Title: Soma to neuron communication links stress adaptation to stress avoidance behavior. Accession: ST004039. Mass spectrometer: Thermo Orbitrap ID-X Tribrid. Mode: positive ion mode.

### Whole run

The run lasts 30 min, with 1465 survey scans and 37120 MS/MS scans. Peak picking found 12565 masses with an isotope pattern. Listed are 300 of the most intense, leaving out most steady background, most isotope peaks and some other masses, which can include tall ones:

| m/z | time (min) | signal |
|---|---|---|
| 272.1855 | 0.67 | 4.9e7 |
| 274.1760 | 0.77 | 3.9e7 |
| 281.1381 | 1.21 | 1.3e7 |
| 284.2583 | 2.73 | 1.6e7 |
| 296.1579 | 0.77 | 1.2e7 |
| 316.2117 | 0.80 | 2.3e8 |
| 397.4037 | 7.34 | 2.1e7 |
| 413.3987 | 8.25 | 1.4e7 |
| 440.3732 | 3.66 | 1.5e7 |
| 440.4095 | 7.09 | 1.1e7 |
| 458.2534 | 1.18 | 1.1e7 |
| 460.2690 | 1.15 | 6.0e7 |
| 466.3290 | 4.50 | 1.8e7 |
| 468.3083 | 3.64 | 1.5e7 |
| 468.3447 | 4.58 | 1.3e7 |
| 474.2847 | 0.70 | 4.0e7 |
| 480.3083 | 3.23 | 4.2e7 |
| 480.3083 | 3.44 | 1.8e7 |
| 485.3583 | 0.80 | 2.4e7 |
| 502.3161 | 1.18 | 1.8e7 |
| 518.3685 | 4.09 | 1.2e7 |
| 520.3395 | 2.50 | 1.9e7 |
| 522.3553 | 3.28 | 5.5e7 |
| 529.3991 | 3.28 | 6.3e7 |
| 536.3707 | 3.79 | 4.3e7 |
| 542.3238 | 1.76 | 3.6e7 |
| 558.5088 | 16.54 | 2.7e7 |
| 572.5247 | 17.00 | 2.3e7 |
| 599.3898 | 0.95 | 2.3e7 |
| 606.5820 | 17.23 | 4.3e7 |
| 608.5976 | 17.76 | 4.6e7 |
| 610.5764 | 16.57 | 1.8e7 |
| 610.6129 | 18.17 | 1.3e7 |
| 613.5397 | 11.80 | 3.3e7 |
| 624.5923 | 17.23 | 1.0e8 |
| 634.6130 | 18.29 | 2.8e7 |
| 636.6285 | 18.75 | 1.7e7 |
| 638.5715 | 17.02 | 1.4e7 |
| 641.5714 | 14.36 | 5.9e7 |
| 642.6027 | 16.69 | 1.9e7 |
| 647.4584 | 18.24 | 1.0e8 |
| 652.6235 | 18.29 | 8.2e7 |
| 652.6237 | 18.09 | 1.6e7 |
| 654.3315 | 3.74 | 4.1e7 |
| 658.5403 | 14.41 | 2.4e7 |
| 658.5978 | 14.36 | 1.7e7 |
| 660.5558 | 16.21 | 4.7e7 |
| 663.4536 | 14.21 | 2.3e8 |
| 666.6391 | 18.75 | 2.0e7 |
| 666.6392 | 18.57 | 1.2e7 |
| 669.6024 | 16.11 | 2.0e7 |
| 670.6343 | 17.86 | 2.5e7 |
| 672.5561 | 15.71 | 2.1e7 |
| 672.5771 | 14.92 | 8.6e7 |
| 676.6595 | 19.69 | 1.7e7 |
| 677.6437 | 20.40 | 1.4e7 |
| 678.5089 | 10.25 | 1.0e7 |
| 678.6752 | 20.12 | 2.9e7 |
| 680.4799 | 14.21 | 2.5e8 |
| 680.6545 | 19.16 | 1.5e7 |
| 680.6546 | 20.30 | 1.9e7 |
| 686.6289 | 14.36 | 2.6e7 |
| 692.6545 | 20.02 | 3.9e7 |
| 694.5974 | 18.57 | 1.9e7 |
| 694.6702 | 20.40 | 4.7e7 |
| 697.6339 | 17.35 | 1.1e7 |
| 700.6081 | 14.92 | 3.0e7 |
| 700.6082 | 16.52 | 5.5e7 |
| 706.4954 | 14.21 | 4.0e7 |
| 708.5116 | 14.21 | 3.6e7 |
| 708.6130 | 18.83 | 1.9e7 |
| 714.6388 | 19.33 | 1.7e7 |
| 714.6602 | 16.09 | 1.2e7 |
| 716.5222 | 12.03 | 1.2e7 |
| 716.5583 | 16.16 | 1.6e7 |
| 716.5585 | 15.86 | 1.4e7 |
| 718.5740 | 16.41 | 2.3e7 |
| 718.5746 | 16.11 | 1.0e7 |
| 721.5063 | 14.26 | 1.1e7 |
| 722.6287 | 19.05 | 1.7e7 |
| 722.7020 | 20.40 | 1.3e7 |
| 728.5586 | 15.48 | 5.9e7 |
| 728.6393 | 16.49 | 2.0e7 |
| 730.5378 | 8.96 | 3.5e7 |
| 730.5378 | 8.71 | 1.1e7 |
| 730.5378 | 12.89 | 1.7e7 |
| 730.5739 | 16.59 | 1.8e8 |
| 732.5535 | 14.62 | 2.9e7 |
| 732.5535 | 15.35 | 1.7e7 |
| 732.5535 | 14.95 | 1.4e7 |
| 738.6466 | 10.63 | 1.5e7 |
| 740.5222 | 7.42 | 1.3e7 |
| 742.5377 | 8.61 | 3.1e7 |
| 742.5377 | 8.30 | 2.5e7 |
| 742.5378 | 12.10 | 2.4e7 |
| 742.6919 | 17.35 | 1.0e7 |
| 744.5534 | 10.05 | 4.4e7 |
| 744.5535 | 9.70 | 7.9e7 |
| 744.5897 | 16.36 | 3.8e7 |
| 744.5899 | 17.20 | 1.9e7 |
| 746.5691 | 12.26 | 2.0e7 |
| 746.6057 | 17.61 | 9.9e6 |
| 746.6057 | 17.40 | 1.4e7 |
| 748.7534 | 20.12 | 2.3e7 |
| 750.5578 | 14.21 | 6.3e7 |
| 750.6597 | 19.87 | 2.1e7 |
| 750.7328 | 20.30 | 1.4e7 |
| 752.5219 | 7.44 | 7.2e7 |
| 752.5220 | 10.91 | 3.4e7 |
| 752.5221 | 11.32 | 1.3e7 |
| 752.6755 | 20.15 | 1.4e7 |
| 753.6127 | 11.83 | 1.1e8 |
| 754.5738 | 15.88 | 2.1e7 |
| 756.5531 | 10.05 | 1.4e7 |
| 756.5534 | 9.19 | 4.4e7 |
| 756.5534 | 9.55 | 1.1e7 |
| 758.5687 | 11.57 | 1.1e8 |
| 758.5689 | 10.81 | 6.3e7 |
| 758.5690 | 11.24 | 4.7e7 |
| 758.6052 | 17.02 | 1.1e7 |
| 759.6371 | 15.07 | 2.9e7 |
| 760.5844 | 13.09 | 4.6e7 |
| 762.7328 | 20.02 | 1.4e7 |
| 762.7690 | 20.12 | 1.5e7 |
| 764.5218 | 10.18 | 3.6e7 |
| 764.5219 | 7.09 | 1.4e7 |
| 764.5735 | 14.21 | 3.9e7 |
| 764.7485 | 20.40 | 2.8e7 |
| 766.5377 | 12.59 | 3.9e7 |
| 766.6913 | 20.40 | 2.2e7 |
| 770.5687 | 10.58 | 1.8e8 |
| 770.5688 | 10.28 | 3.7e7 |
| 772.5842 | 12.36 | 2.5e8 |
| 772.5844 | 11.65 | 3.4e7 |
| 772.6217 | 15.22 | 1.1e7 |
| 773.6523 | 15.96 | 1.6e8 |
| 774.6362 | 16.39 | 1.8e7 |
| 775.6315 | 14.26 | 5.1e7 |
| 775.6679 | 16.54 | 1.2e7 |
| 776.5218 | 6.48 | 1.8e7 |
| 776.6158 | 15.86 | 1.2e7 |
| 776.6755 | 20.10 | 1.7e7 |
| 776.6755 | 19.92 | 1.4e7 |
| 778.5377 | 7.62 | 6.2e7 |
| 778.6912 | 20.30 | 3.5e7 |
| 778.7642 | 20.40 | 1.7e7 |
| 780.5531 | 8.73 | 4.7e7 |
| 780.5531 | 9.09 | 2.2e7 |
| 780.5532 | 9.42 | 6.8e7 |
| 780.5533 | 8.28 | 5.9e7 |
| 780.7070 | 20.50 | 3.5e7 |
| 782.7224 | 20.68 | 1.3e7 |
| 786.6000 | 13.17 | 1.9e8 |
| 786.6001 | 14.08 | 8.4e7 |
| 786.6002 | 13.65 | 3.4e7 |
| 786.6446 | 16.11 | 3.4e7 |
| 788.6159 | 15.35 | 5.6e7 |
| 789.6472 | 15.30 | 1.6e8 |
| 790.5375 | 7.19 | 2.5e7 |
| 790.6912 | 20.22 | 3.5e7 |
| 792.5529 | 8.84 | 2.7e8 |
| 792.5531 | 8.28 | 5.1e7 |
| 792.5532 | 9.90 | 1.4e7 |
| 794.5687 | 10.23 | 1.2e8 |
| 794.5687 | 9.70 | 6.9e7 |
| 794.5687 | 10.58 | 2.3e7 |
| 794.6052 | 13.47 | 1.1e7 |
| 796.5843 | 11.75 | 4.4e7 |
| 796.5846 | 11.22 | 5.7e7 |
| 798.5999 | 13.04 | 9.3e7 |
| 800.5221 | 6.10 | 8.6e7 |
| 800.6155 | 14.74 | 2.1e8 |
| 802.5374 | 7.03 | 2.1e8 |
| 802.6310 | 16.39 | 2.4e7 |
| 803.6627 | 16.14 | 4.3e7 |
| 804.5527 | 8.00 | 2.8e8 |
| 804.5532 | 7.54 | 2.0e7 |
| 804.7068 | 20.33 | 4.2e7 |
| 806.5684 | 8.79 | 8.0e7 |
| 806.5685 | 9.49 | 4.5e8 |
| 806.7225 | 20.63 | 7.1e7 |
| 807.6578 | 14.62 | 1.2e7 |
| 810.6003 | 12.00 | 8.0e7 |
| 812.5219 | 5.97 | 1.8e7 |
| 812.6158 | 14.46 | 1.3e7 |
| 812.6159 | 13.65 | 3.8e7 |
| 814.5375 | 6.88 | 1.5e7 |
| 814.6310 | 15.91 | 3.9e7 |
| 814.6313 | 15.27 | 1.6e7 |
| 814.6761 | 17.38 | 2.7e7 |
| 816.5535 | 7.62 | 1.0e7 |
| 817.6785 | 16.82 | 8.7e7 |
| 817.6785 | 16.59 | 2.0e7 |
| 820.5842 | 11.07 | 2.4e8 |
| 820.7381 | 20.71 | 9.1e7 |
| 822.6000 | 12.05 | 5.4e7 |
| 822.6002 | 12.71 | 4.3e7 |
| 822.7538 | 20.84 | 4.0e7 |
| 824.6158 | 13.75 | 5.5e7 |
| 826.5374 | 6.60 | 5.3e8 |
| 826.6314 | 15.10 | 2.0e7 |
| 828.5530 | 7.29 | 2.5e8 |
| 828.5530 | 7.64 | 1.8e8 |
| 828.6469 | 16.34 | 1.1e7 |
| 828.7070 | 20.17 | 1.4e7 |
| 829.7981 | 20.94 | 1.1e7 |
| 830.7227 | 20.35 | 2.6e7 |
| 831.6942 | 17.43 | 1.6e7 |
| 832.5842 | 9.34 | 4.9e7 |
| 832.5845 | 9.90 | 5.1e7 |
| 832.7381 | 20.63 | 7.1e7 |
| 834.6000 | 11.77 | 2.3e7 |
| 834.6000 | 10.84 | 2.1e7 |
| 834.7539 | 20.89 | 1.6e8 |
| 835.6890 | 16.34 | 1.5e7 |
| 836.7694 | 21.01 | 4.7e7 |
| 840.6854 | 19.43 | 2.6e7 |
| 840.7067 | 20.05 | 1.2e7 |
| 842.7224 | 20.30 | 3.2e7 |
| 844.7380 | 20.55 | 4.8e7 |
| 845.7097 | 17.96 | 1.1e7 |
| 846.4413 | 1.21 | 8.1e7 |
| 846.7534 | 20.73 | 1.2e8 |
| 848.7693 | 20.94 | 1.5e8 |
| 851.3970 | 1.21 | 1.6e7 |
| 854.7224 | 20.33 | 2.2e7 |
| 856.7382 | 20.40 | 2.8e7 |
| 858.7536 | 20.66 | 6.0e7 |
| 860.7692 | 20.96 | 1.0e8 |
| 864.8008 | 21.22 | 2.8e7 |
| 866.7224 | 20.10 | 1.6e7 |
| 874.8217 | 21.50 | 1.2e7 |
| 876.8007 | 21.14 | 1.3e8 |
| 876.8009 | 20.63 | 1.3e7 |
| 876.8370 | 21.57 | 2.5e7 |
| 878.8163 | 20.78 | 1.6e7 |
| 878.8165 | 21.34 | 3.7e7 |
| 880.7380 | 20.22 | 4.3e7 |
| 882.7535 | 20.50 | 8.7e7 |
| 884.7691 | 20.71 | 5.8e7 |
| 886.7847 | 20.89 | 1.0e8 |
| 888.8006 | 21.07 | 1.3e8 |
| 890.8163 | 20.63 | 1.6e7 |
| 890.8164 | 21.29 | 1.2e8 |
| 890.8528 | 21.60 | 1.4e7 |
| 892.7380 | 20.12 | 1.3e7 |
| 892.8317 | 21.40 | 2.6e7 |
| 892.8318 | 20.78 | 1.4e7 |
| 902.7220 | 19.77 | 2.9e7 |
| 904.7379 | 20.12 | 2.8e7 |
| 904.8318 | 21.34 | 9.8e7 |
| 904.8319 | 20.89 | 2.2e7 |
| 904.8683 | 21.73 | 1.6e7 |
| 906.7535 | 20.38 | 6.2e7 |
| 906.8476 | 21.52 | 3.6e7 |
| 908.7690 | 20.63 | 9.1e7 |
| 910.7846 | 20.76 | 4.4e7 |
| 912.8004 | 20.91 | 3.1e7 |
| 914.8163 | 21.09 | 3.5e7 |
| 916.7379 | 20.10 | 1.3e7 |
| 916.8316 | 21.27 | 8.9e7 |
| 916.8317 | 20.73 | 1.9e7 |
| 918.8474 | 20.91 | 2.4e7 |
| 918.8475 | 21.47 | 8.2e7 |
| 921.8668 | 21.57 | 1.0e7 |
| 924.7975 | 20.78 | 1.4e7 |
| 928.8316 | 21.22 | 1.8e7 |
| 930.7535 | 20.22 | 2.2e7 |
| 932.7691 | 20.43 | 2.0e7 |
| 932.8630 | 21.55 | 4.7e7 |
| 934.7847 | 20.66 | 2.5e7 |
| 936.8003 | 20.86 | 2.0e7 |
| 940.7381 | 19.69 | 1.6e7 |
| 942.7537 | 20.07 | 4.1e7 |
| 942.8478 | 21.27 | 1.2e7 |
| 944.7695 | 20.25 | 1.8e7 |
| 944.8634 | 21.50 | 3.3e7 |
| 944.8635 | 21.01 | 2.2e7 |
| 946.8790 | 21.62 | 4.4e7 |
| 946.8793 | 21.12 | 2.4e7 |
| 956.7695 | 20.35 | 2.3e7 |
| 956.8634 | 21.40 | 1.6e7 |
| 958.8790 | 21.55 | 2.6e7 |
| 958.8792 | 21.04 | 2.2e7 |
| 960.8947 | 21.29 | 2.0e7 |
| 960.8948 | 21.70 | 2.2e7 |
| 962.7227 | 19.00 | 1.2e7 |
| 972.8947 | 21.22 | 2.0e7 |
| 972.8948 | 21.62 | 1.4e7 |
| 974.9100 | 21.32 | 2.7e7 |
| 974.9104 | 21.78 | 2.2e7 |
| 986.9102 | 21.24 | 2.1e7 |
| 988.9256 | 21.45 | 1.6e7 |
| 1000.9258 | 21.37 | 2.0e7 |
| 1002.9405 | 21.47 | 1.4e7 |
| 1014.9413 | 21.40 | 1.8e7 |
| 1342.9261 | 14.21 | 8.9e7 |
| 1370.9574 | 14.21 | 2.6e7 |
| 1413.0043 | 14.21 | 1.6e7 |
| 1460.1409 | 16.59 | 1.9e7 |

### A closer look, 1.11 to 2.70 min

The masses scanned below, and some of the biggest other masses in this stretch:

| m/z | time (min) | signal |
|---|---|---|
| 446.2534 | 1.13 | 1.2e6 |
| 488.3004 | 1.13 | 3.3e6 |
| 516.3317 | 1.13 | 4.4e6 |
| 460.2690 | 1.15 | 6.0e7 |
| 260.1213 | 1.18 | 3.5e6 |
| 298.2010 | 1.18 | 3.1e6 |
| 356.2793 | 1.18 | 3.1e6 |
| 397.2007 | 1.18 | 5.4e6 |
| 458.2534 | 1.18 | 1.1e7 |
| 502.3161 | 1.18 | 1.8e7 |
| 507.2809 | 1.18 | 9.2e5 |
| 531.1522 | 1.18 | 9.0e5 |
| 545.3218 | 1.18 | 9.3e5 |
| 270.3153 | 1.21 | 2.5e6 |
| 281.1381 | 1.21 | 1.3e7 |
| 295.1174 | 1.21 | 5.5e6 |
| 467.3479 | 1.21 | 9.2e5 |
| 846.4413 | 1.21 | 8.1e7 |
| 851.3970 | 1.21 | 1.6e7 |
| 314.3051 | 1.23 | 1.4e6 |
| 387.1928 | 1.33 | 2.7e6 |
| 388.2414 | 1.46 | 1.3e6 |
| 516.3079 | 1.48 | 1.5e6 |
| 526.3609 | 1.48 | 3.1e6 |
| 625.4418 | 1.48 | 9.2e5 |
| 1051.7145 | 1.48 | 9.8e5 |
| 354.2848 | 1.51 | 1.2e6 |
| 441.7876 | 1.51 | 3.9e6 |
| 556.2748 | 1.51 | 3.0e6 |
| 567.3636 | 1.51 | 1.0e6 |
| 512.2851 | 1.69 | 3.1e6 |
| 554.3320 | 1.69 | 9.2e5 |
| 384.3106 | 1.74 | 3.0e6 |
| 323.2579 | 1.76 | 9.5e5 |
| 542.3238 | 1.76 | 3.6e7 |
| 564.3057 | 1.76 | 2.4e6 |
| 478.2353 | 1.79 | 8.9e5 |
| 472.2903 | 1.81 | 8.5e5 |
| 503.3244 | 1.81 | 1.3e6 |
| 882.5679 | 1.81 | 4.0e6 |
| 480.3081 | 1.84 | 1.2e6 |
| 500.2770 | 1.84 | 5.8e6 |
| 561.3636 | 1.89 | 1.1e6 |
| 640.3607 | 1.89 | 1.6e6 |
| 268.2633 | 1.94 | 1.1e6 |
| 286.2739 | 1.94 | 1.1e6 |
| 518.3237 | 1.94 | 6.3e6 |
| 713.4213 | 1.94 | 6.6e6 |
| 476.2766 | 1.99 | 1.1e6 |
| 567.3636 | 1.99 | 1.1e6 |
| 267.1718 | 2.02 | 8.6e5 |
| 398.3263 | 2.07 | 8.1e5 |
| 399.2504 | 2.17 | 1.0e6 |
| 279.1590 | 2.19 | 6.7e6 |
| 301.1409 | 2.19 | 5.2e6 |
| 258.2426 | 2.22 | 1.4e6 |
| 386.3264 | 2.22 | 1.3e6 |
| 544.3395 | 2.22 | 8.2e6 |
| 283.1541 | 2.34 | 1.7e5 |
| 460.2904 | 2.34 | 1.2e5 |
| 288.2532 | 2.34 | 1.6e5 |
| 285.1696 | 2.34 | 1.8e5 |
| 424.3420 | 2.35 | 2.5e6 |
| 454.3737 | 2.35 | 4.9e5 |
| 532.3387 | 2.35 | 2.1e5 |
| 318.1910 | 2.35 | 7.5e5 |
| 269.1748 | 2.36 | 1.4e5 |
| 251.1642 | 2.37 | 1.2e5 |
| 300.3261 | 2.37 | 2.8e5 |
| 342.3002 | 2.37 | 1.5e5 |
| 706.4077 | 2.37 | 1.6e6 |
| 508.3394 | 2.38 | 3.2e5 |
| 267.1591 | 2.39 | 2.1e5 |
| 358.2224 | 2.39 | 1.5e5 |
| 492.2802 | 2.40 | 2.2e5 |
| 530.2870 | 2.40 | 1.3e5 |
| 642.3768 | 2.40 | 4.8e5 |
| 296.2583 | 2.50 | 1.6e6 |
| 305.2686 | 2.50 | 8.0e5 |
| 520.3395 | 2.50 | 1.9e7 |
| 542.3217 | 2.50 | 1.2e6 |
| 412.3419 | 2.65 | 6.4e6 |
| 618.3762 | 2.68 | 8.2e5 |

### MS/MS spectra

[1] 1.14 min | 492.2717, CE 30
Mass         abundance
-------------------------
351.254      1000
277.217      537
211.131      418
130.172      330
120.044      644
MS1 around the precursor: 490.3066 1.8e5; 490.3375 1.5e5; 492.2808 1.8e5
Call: Ion formula probably C23H43NO8P+.
Fragment ions: 120.044 C7H6NO+ | 211.131 C12H19O3+

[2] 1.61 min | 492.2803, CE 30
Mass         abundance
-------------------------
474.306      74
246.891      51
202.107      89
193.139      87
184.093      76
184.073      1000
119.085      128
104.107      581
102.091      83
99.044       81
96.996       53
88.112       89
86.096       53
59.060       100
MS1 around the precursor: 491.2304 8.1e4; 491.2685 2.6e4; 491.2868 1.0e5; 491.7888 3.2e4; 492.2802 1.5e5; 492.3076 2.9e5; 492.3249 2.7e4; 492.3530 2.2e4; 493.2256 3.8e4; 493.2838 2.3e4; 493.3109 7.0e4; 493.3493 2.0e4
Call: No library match. No formula scored well. By mass alone: 119.085 C9H11+, 104.107 C5H14NO+, 102.091 C5H12NO+, 99.044 C5H7O2+, 88.112 C5H14N+, 86.096 C5H12N+, 59.060 C2H7N2+. Possible markers: 104.107 (choline). The spectrum may be mixed.

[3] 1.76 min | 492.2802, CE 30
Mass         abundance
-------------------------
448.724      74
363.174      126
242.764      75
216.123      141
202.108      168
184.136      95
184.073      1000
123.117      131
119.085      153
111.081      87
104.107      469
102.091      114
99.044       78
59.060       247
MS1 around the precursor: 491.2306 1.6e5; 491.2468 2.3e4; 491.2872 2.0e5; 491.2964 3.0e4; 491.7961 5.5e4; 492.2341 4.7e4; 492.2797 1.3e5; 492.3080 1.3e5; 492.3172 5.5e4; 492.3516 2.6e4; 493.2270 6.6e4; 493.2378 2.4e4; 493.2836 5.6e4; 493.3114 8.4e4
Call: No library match. No formula scored well. By mass alone: 123.117 C9H15+, 119.085 C9H11+, 104.107 C5H14NO+, 102.091 C5H12NO+, 99.044 C5H7O2+, 59.060 C2H7N2+. Possible markers: 104.107 (choline). The spectrum may be mixed.

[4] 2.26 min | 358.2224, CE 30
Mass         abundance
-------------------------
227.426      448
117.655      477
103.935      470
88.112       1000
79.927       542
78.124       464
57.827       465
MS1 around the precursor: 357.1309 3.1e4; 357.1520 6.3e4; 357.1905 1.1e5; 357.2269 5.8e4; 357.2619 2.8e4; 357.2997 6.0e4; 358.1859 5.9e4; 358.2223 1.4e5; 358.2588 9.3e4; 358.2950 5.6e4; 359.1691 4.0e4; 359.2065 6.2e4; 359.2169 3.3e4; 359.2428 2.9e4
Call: Ion formula probably C18H32NO6+. Another ion of the same compound would help confirm this. Some main peaks are unassigned, so the spectrum may be mixed. The spectrum may be mixed.

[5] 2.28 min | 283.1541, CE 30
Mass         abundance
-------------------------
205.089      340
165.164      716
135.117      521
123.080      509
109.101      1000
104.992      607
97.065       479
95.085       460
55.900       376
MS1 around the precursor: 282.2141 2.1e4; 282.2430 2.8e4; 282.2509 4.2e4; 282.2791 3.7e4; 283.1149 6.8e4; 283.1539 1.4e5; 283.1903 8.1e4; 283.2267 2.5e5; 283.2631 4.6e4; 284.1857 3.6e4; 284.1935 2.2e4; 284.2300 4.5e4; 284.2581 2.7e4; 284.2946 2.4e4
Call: Ion formula C15H23O5+; adduct and structure open.
Fragment ions: 95.085 C7H11+ | 97.065 C6H9O+ | 109.101 C8H13+ | 123.080 C8H11O+ | 135.117 C10H15+ | 165.164 C12H21+

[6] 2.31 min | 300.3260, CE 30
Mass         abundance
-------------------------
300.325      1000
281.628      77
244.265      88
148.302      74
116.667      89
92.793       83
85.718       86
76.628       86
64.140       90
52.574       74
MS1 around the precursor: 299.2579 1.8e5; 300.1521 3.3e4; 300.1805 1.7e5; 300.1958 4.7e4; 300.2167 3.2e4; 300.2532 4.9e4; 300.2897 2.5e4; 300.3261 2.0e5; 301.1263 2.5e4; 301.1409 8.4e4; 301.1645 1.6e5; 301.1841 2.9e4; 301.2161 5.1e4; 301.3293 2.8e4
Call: Ion formula probably C19H42NO+. This scan alone may not settle the call. The spectrum may be mixed.

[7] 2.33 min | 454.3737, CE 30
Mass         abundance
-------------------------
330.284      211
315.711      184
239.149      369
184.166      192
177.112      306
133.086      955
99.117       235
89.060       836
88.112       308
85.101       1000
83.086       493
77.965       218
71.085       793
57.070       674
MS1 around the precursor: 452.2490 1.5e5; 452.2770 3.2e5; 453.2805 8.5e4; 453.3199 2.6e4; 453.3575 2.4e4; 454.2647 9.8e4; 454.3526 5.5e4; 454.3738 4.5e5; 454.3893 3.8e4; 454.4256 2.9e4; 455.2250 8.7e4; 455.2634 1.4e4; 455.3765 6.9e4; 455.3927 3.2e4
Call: Ion formula C23H52NO7+; adduct and structure open.
Fragment ions: 57.070 C4H9+ | 71.085 C5H11+ | 83.086 C6H11+ | 85.101 C6H13+ | 89.060 C4H9O2+ | 99.117 C7H15+ | 133.086 C6H13O3+ | 177.112 C8H17O4+ | 239.149 C10H23O6+

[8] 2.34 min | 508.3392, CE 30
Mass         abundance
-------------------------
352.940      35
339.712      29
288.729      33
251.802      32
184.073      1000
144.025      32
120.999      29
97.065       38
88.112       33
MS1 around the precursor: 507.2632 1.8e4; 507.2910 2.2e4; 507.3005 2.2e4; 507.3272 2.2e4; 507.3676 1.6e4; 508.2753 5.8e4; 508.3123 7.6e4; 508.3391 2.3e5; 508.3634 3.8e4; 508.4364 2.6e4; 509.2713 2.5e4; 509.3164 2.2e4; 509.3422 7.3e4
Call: A weak lead: LPC 17:1, C25H50NO7P, [M+H]+.
Fragment ions: 184.073 C5H15NO4P+

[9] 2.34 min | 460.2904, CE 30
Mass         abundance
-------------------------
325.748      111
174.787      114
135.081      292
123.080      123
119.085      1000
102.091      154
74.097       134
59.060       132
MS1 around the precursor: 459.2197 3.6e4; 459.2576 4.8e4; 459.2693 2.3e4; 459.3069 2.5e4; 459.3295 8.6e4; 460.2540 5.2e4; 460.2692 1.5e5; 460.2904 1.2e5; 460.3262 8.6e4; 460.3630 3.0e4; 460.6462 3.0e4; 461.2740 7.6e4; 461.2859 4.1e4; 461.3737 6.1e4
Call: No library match. No formula scored well. By mass alone: 119.085 C9H11+, 102.091 C5H12NO+, 74.097 C4H12N+, 59.060 C2H7N2+. The spectrum may be mixed.

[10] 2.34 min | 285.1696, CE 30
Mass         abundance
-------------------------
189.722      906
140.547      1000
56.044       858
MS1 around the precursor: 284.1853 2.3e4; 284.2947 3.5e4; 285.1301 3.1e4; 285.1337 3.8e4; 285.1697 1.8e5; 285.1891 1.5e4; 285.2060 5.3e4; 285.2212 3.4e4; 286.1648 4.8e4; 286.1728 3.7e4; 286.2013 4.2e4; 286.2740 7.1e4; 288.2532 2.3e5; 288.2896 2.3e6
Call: Ion formula probably C15H25O5+. This scan alone may not settle the call. Some main peaks are unassigned, so the spectrum may be mixed.

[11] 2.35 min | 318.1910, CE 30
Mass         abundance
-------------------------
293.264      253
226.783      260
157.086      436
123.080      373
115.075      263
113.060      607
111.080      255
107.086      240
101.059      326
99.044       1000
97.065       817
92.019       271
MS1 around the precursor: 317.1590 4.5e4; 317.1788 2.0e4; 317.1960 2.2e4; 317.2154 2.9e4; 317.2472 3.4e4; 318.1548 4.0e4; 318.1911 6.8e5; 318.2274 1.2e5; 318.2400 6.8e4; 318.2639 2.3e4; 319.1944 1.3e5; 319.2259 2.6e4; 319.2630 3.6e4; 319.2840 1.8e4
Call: Ion formula probably C15H28NO6+.
Fragment ions: 97.065 C6H9O+ | 99.044 C5H7O2+ | 101.059 C5H9O2+ | 107.086 C8H11+ | 111.080 C7H11O+ | 113.060 C6H9O2+ | 115.075 C6H11O2+ | 123.080 C8H11O+ | 157.086 C8H13O3+

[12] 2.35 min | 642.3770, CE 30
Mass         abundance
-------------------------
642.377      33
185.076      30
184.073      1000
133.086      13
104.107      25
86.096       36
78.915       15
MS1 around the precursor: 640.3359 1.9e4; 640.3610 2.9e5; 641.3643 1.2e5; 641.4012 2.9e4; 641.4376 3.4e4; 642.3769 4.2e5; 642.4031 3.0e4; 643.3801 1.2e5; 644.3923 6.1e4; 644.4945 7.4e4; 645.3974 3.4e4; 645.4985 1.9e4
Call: Ion formula probably C33H57NO9P+.
Fragment ions: 184.073 C5H15NO4P+ | 642.377 precursor

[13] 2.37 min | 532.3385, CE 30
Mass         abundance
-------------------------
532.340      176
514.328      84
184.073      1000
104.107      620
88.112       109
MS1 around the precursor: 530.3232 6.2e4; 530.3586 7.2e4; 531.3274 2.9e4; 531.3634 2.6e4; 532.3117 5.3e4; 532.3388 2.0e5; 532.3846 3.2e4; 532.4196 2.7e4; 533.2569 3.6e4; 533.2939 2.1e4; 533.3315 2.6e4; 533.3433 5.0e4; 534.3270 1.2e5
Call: Likely the lipid LPC 19:3 (C27H50NO7P, [M+H]+).
Fragment ions: 88.112 C5H14N+ | 104.107 C5H14NO+ | 184.073 C5H15NO4P+ | 514.328 C27H49NO6P+ loss of H2O | 532.340 precursor

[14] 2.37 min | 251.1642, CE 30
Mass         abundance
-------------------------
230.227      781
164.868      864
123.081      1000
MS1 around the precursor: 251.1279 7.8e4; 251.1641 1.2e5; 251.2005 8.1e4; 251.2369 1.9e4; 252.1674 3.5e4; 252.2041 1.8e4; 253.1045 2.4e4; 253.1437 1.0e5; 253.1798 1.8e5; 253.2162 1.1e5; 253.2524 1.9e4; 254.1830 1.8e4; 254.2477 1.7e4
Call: Ion formula probably C15H23O3+. The spectrum may be mixed.

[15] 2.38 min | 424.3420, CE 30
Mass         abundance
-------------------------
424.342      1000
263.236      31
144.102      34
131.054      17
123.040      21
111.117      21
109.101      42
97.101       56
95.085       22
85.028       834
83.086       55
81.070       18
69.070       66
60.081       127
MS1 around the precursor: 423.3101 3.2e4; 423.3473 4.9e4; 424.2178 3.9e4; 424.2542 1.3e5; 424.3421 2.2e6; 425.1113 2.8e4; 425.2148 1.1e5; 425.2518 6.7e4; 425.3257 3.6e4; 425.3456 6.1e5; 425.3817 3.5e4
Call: Ion formula C25H46NO4+; adduct and structure open. Class: Fatty Acyls.
Fragment ions: 60.081 C3H10N+ | 69.070 C5H9+ | 83.086 C6H11+ | 85.028 C4H5O2+ | 97.101 C7H13+ | 109.101 C8H13+ | 144.102 C7H14NO2+ | 424.342 precursor

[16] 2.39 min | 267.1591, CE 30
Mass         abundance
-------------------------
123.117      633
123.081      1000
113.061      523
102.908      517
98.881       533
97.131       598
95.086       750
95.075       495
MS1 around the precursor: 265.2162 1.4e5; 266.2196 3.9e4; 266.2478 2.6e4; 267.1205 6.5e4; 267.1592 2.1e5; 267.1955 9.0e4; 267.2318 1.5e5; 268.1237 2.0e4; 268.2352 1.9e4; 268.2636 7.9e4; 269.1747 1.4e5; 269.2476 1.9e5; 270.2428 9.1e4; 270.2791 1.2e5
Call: Ion formula probably C15H23O4+. The spectrum may be mixed.

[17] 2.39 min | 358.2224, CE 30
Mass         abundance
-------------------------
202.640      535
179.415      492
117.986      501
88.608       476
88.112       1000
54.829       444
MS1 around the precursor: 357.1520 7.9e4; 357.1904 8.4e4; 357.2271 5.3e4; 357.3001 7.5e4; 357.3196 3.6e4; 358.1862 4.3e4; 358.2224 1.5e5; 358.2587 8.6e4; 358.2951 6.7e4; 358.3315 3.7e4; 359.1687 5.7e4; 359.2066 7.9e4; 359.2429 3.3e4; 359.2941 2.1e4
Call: Ion formula probably C18H32NO6+. Another ion of the same compound would help confirm this. Some main peaks are unassigned, so the spectrum may be mixed. The spectrum may be mixed.

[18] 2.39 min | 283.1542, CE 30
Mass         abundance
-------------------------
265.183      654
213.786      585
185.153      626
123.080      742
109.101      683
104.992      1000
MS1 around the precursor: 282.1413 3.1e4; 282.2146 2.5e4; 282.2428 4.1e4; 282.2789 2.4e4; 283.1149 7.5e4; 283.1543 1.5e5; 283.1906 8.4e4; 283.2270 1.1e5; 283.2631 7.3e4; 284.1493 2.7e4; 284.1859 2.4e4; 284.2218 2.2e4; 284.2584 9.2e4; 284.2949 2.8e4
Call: Ion formula C15H23O5+; adduct and structure open. This scan alone may not settle the call. The spectrum may be mixed.

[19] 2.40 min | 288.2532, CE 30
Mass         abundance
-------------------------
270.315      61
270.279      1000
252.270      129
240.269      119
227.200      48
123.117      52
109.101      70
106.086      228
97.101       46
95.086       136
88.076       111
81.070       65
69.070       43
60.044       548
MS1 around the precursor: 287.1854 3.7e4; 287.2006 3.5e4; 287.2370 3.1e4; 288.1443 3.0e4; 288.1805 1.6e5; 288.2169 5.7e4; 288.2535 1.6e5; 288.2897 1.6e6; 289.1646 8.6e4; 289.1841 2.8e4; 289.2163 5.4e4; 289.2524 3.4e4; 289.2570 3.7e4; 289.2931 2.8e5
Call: Ion formula C16H34NO3+; adduct and structure open. The spectrum may be mixed.

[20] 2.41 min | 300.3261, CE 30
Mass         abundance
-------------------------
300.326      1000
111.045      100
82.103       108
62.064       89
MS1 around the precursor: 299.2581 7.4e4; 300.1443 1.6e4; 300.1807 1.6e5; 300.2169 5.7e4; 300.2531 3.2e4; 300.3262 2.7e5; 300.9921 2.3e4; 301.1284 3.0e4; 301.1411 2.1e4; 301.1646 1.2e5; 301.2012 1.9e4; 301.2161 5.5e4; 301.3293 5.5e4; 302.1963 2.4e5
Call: Ion formula C19H42NO+; adduct and structure open. This scan alone may not settle the call. The spectrum may be mixed.

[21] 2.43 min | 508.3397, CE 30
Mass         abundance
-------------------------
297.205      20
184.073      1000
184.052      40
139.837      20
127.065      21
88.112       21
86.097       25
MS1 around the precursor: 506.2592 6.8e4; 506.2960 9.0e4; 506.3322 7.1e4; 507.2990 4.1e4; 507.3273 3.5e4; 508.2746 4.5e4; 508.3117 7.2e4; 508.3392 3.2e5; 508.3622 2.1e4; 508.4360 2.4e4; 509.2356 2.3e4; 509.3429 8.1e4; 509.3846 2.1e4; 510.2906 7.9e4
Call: Likely the lipid LPC 17:1 (C25H50NO7P, [M+H]+).
Fragment ions: 184.073 C5H15NO4P+

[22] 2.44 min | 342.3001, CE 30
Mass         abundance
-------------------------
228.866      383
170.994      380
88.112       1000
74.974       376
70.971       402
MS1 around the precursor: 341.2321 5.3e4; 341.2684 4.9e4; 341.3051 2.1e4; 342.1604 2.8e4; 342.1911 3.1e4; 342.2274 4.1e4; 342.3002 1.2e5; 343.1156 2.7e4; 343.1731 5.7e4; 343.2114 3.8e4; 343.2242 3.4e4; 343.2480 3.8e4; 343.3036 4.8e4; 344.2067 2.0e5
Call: Ion formula C20H40NO3+; adduct and structure open. Some main peaks are unassigned, so the spectrum may be mixed.

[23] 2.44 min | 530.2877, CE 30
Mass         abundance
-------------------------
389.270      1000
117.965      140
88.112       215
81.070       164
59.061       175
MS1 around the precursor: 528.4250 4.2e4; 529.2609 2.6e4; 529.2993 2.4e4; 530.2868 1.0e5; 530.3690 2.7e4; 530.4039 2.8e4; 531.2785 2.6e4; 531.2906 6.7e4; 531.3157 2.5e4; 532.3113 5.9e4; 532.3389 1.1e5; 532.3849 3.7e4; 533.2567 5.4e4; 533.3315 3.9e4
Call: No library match. No formula scored well. By mass alone: 88.112 C5H14N+, 81.070 C6H9+, 59.061 C2H7N2+.

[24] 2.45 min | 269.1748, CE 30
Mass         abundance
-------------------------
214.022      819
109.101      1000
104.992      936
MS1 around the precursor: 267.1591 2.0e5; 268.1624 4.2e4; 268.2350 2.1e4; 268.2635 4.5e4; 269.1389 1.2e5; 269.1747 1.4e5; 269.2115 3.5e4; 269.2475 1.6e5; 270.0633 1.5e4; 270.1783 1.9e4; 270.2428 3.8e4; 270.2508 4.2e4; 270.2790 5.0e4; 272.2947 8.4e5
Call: Ion formula probably C15H25O4+. This scan alone may not settle the call. The spectrum may be mixed.

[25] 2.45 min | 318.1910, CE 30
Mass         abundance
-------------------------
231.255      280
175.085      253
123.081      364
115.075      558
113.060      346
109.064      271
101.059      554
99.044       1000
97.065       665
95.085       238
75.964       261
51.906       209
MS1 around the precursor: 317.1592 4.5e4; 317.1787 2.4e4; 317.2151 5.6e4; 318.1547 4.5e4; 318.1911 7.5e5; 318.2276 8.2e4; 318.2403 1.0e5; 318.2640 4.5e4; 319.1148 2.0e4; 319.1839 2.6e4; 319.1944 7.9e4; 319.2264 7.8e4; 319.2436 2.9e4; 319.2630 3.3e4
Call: Ion formula probably C15H28NO6+.
Fragment ions: 95.085 C7H11+ | 97.065 C6H9O+ | 99.044 C5H7O2+ | 101.059 C5H9O2+ | 109.064 C7H9O+ | 113.060 C6H9O2+ | 115.075 C6H11O2+ | 123.081 C8H11O+

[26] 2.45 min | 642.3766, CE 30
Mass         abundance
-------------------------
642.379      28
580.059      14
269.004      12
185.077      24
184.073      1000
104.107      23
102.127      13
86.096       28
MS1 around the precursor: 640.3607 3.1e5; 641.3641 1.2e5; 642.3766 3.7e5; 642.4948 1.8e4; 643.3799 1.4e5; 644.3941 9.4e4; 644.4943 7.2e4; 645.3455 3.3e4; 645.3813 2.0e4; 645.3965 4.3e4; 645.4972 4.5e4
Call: Ion formula probably C33H57NO9P+.
Fragment ions: 184.073 C5H15NO4P+ | 642.379 precursor

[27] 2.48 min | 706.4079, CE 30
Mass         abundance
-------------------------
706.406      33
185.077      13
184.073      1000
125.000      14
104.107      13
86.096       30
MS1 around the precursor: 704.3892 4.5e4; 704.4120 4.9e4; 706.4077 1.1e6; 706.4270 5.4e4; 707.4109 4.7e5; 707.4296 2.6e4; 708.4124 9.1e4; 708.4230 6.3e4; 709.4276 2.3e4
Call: Ion formula probably C38H61NO9P+. Another ion of the same compound would help confirm this.
Fragment ions: 184.073 C5H15NO4P+ | 706.406 precursor

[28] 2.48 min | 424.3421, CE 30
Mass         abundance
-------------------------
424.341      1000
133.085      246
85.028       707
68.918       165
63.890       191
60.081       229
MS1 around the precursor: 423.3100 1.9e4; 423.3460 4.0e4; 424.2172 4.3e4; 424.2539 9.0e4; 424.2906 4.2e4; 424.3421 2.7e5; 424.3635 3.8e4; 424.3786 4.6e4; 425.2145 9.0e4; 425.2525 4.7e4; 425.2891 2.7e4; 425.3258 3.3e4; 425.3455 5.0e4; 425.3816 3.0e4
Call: Ion formula probably C25H46NO4+. Class: Fatty Acyls. The spectrum may be mixed.
Fragment ions: 60.081 C3H10N+ | 85.028 C4H5O2+ | 424.341 precursor

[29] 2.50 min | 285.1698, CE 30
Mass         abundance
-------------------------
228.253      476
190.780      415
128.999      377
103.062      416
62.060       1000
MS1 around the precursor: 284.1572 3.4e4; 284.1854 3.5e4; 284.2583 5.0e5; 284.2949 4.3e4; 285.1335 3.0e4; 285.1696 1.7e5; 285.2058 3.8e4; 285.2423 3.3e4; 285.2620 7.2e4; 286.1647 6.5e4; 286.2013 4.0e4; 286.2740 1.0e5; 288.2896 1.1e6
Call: Ion formula probably C15H25O5+. This scan alone may not settle the call. Some main peaks are unassigned, so the spectrum may be mixed. The spectrum may be mixed.

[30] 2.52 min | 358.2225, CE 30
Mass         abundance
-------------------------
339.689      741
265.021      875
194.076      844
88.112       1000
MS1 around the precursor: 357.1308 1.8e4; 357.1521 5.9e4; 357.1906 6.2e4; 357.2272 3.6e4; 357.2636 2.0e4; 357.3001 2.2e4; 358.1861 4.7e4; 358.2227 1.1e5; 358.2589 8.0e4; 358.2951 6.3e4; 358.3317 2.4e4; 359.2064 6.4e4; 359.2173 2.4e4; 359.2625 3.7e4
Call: Ion formula probably C18H32NO6+. Another ion of the same compound would help confirm this. Some main peaks are unassigned, so the spectrum may be mixed. The spectrum may be mixed.

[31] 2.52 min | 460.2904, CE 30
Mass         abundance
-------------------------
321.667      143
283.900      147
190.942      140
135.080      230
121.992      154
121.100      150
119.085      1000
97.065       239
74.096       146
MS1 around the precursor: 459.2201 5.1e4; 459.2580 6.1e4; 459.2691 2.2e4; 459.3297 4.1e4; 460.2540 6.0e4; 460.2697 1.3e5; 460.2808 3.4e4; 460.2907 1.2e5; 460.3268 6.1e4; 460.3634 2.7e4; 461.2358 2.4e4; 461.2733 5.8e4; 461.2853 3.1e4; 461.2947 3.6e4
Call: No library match. Ranked ion formulas (unconfirmed): C23H42NO8+ 0.62. If C23H42NO8+: peaks explained: 135.080 C9H11O+, 119.085 C9H11+, 97.065 C6H9O+. The spectrum may be mixed.

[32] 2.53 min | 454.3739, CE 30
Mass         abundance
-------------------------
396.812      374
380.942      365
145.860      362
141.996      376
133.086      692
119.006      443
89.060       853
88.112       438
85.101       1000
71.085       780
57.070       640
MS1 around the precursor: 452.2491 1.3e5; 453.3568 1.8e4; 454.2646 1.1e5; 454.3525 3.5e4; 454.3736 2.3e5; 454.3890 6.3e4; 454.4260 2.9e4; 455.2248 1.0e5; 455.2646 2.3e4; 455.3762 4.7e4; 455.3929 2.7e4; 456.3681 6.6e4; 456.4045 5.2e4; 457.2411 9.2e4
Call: Ion formula probably C23H52NO7+. The spectrum may be mixed.
Fragment ions: 57.070 C4H9+ | 71.085 C5H11+ | 85.101 C6H13+ | 89.060 C4H9O2+ | 133.086 C6H13O3+

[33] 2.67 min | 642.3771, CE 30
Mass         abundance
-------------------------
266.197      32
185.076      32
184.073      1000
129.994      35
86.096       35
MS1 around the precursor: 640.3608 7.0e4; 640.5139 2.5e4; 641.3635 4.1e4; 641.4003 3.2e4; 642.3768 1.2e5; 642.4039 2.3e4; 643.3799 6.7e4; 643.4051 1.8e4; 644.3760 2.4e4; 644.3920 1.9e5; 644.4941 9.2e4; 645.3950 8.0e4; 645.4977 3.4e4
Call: Ion formula probably C33H57NO9P+.
Fragment ions: 184.073 C5H15NO4P+

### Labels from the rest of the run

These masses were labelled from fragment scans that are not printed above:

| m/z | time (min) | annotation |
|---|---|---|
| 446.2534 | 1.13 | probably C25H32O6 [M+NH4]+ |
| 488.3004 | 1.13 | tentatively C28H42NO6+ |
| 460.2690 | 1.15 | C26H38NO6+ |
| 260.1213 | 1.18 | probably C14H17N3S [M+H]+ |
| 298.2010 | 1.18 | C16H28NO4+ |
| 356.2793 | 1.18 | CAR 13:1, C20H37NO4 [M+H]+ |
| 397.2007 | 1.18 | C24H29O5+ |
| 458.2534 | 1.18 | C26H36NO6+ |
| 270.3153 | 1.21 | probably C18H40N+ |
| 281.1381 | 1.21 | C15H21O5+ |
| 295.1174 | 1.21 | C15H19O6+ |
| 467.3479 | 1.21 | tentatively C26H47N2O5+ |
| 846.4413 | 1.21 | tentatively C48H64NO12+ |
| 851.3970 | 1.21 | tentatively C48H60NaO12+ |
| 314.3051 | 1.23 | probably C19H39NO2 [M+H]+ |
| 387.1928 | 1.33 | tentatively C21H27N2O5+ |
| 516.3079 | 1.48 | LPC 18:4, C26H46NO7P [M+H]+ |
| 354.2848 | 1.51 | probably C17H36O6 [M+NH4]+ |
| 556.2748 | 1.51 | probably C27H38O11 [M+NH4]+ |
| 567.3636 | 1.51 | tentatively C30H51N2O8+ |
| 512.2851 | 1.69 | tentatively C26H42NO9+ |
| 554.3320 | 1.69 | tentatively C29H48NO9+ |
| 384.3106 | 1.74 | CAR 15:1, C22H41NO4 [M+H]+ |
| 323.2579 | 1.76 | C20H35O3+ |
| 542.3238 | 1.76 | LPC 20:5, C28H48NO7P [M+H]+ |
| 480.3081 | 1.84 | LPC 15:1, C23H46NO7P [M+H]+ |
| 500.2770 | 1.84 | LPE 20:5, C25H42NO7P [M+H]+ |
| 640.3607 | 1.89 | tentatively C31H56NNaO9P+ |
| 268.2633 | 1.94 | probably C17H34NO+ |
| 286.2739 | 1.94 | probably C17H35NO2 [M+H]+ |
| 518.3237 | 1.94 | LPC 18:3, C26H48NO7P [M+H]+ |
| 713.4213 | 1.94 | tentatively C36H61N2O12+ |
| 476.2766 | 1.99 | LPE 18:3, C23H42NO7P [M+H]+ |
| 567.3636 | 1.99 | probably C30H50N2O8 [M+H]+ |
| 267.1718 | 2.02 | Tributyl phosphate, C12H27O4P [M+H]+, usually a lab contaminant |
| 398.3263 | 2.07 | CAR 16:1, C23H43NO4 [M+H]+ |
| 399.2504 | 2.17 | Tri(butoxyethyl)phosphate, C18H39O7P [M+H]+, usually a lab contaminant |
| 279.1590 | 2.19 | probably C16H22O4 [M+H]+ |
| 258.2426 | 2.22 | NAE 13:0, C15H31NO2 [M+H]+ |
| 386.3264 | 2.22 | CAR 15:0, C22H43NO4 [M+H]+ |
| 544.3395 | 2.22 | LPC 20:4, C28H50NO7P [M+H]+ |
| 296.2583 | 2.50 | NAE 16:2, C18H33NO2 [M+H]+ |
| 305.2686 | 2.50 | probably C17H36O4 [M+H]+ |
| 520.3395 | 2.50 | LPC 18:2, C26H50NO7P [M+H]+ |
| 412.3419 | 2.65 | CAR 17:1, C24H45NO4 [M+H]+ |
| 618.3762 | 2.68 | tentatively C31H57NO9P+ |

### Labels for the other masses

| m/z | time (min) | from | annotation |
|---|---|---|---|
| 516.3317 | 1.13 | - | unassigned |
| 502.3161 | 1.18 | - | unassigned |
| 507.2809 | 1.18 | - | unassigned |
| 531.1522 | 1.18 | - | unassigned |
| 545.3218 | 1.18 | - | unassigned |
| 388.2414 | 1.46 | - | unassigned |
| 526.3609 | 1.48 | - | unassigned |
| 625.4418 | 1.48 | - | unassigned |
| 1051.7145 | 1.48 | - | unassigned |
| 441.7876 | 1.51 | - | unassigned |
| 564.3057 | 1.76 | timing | probably [M+Na]+ of the molecule that gives 542.3238 (LPC 20:5) |
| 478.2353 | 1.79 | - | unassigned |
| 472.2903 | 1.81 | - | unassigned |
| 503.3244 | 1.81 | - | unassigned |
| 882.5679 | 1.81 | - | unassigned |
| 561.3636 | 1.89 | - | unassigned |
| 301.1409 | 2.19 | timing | probably [M+Na]+ of the molecule that gives 279.1590 (C16H22O4) |
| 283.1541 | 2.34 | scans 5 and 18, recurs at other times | C15H23O5+ (perhaps background, or a peak's tail) |
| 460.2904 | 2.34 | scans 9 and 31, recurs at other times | unassigned (perhaps background, or a peak's tail) |
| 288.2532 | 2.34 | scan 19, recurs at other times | probably C16H34NO3+ (the spectrum may be mixed) (perhaps background, or a peak's tail) |
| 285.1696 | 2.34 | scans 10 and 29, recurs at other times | tentatively C15H25O5+ (the spectrum may be mixed) (perhaps background, or a peak's tail) |
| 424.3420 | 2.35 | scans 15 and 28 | C25H46NO4+ |
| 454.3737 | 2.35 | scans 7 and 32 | C23H52NO7+ |
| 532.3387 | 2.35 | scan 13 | likely LPC 19:3, C27H50NO7P [M+H]+ |
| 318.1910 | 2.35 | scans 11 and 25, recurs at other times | tentatively C15H28NO6+ (perhaps background, or a peak's tail) |
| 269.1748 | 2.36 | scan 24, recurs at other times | tentatively C15H25O4+ (the spectrum may be mixed) (perhaps background, or a peak's tail) |
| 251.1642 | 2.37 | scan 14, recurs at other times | tentatively C15H23O3+ (the spectrum may be mixed) (perhaps background, or a peak's tail) |
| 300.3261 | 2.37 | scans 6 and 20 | tentatively C19H42NO+ (the spectrum may be mixed) |
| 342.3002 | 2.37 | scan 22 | probably C20H40NO3+ (the spectrum may be mixed) |
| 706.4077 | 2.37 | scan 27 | tentatively C38H61NO9P+ |
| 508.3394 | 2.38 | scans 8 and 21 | likely LPC 17:1, C25H50NO7P [M+H]+ |
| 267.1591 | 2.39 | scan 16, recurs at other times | tentatively C15H23O4+ (the spectrum may be mixed) (perhaps background, or a peak's tail) |
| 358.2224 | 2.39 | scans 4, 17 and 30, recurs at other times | tentatively C18H32NO6+ (the spectrum may be mixed) (perhaps background, or a peak's tail) |
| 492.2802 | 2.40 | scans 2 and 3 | unassigned |
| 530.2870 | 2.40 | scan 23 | unassigned |
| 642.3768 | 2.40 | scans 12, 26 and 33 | tentatively C33H57NO9P+ |
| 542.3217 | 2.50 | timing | probably [M+Na]+ of the molecule that gives 520.3395 (LPC 18:2) |

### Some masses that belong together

- At 1.76 min, 2 masses probably come from one molecule, LPC 20:5 (C28H48NO7P): 542.3238 [M+H]+ and 564.3057 [M+Na]+.
- At 2.19 min, 2 masses probably come from one molecule, C16H22O4: 279.1590 [M+H]+ and 301.1409 [M+Na]+.
- At 2.50 min, 2 masses probably come from one molecule, LPC 18:2 (C26H50NO7P): 520.3395 [M+H]+ and 542.3217 [M+Na]+.